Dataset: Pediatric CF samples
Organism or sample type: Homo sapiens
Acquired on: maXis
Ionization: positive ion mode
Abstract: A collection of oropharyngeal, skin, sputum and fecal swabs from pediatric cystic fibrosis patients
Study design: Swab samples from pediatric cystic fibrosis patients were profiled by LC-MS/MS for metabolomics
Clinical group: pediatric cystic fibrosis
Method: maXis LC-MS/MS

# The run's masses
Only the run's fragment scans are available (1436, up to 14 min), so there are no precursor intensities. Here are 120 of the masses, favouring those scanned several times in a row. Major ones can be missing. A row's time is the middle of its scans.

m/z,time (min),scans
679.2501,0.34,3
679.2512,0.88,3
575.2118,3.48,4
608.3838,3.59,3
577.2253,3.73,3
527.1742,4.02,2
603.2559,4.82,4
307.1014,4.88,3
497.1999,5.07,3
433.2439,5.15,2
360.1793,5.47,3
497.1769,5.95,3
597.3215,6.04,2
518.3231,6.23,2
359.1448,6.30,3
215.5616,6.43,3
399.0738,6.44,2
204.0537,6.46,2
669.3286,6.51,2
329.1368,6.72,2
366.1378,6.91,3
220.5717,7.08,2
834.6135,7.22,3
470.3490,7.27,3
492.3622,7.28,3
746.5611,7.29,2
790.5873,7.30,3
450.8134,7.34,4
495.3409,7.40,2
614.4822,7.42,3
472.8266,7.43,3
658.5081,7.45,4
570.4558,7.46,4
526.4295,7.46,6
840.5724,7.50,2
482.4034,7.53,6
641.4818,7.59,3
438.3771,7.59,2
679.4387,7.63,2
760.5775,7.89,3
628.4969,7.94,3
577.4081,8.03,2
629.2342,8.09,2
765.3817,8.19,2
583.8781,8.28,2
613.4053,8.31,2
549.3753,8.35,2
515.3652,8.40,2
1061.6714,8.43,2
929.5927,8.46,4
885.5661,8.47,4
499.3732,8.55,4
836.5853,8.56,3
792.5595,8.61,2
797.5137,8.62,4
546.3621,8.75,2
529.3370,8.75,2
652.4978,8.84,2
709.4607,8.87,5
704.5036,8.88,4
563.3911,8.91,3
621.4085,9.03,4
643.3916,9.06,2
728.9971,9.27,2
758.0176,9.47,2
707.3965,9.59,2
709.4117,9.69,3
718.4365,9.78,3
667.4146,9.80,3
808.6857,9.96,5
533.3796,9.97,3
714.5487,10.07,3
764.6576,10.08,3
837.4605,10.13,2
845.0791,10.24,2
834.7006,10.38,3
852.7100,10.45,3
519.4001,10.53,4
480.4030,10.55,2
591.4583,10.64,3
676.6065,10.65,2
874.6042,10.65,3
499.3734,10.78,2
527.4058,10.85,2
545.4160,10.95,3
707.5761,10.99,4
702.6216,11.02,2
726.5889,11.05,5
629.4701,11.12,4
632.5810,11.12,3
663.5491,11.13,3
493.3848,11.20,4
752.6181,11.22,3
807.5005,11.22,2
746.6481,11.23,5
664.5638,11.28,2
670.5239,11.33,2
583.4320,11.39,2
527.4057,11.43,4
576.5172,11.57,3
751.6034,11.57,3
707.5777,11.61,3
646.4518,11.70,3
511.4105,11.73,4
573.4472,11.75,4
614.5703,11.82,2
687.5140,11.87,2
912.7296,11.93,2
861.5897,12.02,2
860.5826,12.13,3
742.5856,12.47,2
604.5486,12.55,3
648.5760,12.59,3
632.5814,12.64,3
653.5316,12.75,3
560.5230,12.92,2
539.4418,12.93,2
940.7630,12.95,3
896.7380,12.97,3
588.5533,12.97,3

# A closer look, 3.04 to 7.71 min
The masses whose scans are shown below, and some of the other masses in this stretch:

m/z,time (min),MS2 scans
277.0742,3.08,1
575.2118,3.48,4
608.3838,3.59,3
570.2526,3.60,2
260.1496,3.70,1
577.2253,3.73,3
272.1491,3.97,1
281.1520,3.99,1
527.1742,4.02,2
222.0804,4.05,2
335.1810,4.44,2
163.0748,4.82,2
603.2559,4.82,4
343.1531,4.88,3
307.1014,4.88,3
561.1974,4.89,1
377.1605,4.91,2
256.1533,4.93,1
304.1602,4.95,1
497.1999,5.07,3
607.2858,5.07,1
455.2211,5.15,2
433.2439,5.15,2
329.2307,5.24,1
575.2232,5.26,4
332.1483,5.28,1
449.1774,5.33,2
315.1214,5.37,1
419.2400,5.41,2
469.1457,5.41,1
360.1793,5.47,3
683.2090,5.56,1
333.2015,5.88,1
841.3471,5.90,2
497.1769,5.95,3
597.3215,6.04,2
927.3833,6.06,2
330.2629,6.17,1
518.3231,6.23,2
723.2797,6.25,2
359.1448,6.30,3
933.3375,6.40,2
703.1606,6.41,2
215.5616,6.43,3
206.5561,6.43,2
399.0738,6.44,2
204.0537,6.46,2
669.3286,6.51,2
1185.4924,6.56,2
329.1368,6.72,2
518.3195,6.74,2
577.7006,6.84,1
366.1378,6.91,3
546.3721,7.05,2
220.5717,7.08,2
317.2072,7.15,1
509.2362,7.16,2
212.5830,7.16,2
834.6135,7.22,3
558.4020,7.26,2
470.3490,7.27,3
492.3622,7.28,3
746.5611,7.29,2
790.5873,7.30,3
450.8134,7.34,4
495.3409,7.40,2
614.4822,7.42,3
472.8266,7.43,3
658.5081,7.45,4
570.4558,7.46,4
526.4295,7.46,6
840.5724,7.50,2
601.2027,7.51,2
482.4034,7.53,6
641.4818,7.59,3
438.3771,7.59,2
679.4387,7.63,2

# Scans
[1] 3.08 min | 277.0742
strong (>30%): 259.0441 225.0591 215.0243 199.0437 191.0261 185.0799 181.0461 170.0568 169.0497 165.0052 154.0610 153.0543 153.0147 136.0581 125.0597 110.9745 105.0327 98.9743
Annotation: Fragments with one fitting formula: 153.0543 C8H9O3+, 125.0597 C7H9O2+.

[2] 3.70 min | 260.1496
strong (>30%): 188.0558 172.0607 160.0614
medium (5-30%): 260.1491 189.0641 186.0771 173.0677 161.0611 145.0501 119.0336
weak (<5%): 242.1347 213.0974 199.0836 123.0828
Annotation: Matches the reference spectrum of 1,N6-Hydroxy-epoxyoctenal-adenine. Formula C13H17N5O, ion [M+H]+, structure CCCCCC(O)c1cnc2c3nc[nH]c3ncn12.

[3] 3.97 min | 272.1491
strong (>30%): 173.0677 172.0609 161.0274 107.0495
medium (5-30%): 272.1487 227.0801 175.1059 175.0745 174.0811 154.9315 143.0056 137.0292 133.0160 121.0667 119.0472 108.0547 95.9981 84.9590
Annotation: Candidate ion formulas, none certain: C13H22NO5+ 0.27. Fragments with one fitting formula: 107.0495 C7H7O+.

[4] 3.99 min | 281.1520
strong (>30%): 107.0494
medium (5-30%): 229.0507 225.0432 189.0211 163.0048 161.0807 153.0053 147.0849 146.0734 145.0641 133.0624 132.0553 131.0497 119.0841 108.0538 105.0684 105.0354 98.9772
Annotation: Composition C19H21O2+; not identified further. Confidence 0.97.

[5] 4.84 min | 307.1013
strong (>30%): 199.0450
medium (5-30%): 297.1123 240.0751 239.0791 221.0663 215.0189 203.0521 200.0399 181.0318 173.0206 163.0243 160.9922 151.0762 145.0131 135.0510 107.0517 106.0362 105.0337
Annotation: Fragments with one fitting formula: 145.0131 C5H5O5+.

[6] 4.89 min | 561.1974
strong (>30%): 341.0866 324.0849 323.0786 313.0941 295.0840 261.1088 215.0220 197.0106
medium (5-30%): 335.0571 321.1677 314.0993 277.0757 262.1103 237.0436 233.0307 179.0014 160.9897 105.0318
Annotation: Best ion formula, uncertain: C29H29F4N2O5+. This scan alone may not settle the call. Confidence 0.68.
Candidates for C29H28F4N2O5 [M+H]+, with the chance of each:
  COCCCOC(=O)Cc1ccc(C)cc1OCc1cc(-c2ccnc(CN)c2F)c2occ(C(F)(F)F)c2c1, p=0.19
  not listed, p=0.81

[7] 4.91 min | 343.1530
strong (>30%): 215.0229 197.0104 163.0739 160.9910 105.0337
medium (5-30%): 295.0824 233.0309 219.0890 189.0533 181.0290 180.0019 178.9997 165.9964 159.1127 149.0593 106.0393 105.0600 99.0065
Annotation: Tentatively Di(propylene glycol) dibenzoate, CC(COCC(C)OC(=O)c1ccccc1)OC(=O)c1ccccc1 or a related isomer (C20H22O5, [M+H]+). Much of the strong signal is not assigned to this ion.

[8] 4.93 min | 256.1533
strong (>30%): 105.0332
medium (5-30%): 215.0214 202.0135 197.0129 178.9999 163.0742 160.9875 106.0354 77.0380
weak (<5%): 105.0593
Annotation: Ion C13H22NO4+, likely [M+NH4]+ of C13H18O4; structure open. Confidence 0.76. Likely class: Benzene and substituted derivatives.

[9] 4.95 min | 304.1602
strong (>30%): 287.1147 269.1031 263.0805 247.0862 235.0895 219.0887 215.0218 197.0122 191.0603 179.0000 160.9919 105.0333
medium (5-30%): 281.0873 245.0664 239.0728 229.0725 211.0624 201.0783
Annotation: Unknown.

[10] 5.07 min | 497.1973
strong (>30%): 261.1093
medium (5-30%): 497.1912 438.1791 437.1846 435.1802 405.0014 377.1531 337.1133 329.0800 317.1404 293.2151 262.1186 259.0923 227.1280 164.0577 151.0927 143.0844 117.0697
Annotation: Fragments with one fitting formula: 143.0844 C11H11+, 117.0697 C9H9+.

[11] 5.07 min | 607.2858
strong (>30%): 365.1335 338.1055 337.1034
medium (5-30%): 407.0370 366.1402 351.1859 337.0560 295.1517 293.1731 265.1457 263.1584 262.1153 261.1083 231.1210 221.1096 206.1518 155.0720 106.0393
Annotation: Fragments with one fitting formula: 106.0393 C5H4N3+.

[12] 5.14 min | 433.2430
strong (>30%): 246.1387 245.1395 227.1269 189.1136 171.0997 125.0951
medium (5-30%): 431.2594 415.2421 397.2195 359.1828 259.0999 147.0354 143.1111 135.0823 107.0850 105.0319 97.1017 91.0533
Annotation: Best ion formula, uncertain: C21H37O9+.

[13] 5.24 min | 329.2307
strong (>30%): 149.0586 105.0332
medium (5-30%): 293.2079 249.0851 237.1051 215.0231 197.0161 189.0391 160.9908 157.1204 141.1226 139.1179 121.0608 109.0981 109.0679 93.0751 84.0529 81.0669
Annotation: Best ion formula, uncertain: C18H33O5+. Confidence 0.86.

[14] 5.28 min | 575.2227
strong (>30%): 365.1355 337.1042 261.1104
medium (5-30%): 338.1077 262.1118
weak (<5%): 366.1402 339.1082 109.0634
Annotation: Ion C31H36NaO9+, likely [M+Na]+ of C31H36O9; structure open. Confidence 0.77.

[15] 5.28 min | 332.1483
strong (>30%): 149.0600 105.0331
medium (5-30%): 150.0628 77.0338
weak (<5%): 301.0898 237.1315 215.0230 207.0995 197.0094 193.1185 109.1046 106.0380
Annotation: [M+NH4]+ of C18H18O5, probably Diethylene glycol dibenzoate, O=C(OCCOCCOC(=O)c1ccccc1)c1ccccc1. This scan alone may not settle the call. Confidence 0.85.
Candidates for C18H18O5 [M+NH4]+, with the chance of each:
  Diethylene glycol dibenzoate, O=C(OCCOCCOC(=O)c1ccccc1)c1ccccc1, p=0.85
  not listed, p=0.15

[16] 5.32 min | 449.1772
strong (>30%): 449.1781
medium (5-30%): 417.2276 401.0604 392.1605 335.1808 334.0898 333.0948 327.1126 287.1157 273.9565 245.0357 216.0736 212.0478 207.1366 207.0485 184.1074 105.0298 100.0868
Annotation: Best ion formula, uncertain: C21H30NaO9+. This scan alone may not settle the call.

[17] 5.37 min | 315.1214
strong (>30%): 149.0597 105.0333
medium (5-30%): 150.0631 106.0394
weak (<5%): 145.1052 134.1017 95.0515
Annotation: [M+H]+ of C18H18O5; probably Diethylene glycol dibenzoate, O=C(OCCOCCOC(=O)c1ccccc1)c1ccccc1 or a near isomer. Confidence 0.82. Likely class: Benzene and substituted derivatives.
Candidates for C18H18O5 [M+H]+, with the chance of each:
  Diethylene glycol dibenzoate, O=C(OCCOCCOC(=O)c1ccccc1)c1ccccc1, p=0.47
  not listed, p=0.53

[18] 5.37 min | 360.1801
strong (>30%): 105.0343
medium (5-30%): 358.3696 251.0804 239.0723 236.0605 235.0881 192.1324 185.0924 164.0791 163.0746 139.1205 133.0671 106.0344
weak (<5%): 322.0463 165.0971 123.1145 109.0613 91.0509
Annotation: Best ion formula, uncertain: C20H26NO5+.

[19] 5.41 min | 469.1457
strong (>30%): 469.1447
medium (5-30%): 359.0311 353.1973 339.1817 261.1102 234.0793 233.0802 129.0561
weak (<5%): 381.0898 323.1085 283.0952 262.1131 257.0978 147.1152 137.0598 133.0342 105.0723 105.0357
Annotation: Best ion formula, uncertain: C24H26ClN4O2S+. This scan alone may not settle the call. Confidence 0.71.
Candidates for C24H25ClN4O2S [M+H]+, with the chance of each:
  O=C(Nc1nc(C23CC4CC(CC(C4)C2)C3)cs1)c1ccnn1COc1ccccc1Cl, p=0.24
  not listed, p=0.76

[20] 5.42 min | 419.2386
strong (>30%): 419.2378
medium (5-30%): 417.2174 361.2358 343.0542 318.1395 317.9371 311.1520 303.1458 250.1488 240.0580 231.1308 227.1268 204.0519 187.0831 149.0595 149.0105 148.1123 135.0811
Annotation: Best ion formula, uncertain: C22H36NaO6+. This ion alone may not settle the call.

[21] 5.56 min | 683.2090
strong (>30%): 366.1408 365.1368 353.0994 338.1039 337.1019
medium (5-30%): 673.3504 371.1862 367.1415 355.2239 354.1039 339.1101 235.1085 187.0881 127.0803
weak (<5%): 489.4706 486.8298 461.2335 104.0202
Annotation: Composition C36H36NaO12+; not identified further. Confidence 0.94.

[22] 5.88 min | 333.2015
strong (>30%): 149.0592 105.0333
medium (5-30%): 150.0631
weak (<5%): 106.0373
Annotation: Candidate ion formulas, none certain: C15H29N2O6+ 0.27.

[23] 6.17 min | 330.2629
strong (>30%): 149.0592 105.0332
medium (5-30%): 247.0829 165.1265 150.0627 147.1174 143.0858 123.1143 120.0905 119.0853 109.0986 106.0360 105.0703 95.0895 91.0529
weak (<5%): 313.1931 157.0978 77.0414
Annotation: Composition C18H36NO4+; not identified further. Confidence 0.91.

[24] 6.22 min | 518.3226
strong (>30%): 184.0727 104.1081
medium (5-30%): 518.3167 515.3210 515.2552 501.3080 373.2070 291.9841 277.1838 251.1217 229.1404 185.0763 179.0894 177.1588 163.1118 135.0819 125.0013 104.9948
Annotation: [M+H]+ of LPC 18:3, C26H48NO7P (rule-based lipid annotation).

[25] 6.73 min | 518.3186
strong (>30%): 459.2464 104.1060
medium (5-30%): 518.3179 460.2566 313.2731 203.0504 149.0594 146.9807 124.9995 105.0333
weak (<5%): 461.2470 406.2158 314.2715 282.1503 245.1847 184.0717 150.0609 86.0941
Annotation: [M+Na]+ of C24H50NO7P. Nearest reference: LPC 16:0; the fit is partial.

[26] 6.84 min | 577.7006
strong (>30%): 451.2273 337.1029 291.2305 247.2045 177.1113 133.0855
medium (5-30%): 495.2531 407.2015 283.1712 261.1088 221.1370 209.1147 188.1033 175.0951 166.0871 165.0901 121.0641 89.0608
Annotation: Fragments with one fitting formula: 133.0855 C6H13O3+. Commonly read as 133.0855 (polyethylene glycol unit), though other structures fit.

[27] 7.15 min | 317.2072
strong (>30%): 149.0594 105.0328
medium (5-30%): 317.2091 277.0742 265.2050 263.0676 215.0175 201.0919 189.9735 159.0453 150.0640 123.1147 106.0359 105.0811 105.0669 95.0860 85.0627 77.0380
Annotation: Composition C18H30NaO3+; not identified further. This ion alone may not settle the call. Confidence 0.96.

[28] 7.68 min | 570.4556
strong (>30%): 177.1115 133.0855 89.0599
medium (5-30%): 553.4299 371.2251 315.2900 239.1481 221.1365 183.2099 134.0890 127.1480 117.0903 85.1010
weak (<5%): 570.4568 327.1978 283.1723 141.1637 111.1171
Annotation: Level 3: related to the [M+NH4]+ ion of Polidocanol, CCCCCCCCCCCCOCCOCCOCCOCCOCCOCCOCCOCCOCCO, with -CH2O (-30.0106 Da). Formula C29H60O9, [M+NH4]+. The formula is firmer than the structure.

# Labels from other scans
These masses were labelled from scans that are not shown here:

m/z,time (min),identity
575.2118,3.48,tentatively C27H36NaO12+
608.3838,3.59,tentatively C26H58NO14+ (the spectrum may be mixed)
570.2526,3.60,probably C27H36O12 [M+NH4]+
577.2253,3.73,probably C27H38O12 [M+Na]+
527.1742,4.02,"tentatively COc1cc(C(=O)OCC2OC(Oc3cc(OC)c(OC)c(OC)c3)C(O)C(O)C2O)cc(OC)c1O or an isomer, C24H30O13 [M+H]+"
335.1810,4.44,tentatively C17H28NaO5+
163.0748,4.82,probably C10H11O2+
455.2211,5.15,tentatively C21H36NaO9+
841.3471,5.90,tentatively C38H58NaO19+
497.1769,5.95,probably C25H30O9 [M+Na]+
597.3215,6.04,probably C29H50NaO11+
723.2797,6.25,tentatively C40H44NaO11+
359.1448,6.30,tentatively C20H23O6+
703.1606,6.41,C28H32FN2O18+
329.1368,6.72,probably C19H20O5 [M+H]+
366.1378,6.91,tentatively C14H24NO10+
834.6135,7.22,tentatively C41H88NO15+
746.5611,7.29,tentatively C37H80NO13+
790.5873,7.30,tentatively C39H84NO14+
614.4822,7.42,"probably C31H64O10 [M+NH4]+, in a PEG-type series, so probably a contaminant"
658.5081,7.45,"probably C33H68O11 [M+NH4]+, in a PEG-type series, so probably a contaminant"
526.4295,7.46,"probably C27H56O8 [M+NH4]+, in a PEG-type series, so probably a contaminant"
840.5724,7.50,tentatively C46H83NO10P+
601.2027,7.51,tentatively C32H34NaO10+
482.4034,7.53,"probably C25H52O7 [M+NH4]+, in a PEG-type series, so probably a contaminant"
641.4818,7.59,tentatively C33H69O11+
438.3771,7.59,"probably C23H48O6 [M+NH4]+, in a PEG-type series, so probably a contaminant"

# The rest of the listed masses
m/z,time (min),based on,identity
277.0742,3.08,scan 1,unknown
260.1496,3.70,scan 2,"putatively 1,N6-Hydroxy-epoxyoctenal-adenine, C13H17N5O [M+H]+"
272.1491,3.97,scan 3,unknown
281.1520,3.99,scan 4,C19H21O2+
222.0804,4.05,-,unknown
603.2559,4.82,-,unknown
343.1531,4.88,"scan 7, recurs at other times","tentatively Di(propylene glycol) dibenzoate or an isomer, C20H22O5 [M+H]+ (the spectrum may be mixed), usually a lab contaminant (perhaps background, or a peak's tail)"
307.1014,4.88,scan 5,unknown
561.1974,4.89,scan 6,tentatively C29H29F4N2O5+
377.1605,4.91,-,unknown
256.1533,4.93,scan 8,probably C13H18O4 [M+NH4]+
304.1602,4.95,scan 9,unknown
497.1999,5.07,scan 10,unknown
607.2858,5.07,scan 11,unknown
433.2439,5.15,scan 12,tentatively C21H37O9+
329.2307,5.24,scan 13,tentatively C18H33O5+
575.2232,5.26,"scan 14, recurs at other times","probably C31H36O9 [M+Na]+ (perhaps background, or a peak's tail)"
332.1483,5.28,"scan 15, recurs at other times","likely Diethylene glycol dibenzoate, C18H18O5 [M+NH4]+, usually a lab contaminant (perhaps background, or a peak's tail)"
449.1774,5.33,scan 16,tentatively C21H30NaO9+
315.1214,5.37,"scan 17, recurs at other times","likely Diethylene glycol dibenzoate or an isomer, C18H18O5 [M+H]+, usually a lab contaminant (perhaps background, or a peak's tail)"
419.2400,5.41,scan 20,tentatively C22H36NaO6+
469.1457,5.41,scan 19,tentatively C24H26ClN4O2S+
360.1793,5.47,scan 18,tentatively C20H26NO5+
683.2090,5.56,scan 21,C36H36NaO12+
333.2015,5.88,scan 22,unknown
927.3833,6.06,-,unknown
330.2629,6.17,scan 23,C18H36NO4+
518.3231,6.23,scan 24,"LPC 18:3, C26H48NO7P [M+H]+"
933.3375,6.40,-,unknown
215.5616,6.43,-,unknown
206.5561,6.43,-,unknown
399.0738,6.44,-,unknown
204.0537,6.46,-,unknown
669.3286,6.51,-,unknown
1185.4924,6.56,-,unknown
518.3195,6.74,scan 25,"tentatively LPC 16:0 or an isomer, C24H50NO7P [M+Na]+"
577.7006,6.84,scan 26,unknown
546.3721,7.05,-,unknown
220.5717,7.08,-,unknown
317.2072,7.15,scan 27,probably C18H30NaO3+
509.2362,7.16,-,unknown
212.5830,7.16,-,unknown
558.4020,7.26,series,"probably an ethoxylated polymer, in a series 44.026 Da apart in neutral mass"
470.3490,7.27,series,"probably an ethoxylated polymer, in a series 44.026 Da apart in neutral mass"
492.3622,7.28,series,"probably an ethoxylated polymer, in a series 44.026 Da apart in neutral mass"
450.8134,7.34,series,"probably an ethoxylated polymer, in a series 44.026 Da apart in neutral mass"
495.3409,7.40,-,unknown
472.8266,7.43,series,"probably an ethoxylated polymer, in a series 44.026 Da apart in neutral mass"
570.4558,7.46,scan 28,"probably C29H60O9 [M+NH4]+, in a PEG-type series, so probably a contaminant"
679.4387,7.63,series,"probably an ethoxylated polymer, in a series 44.026 Da apart in neutral mass"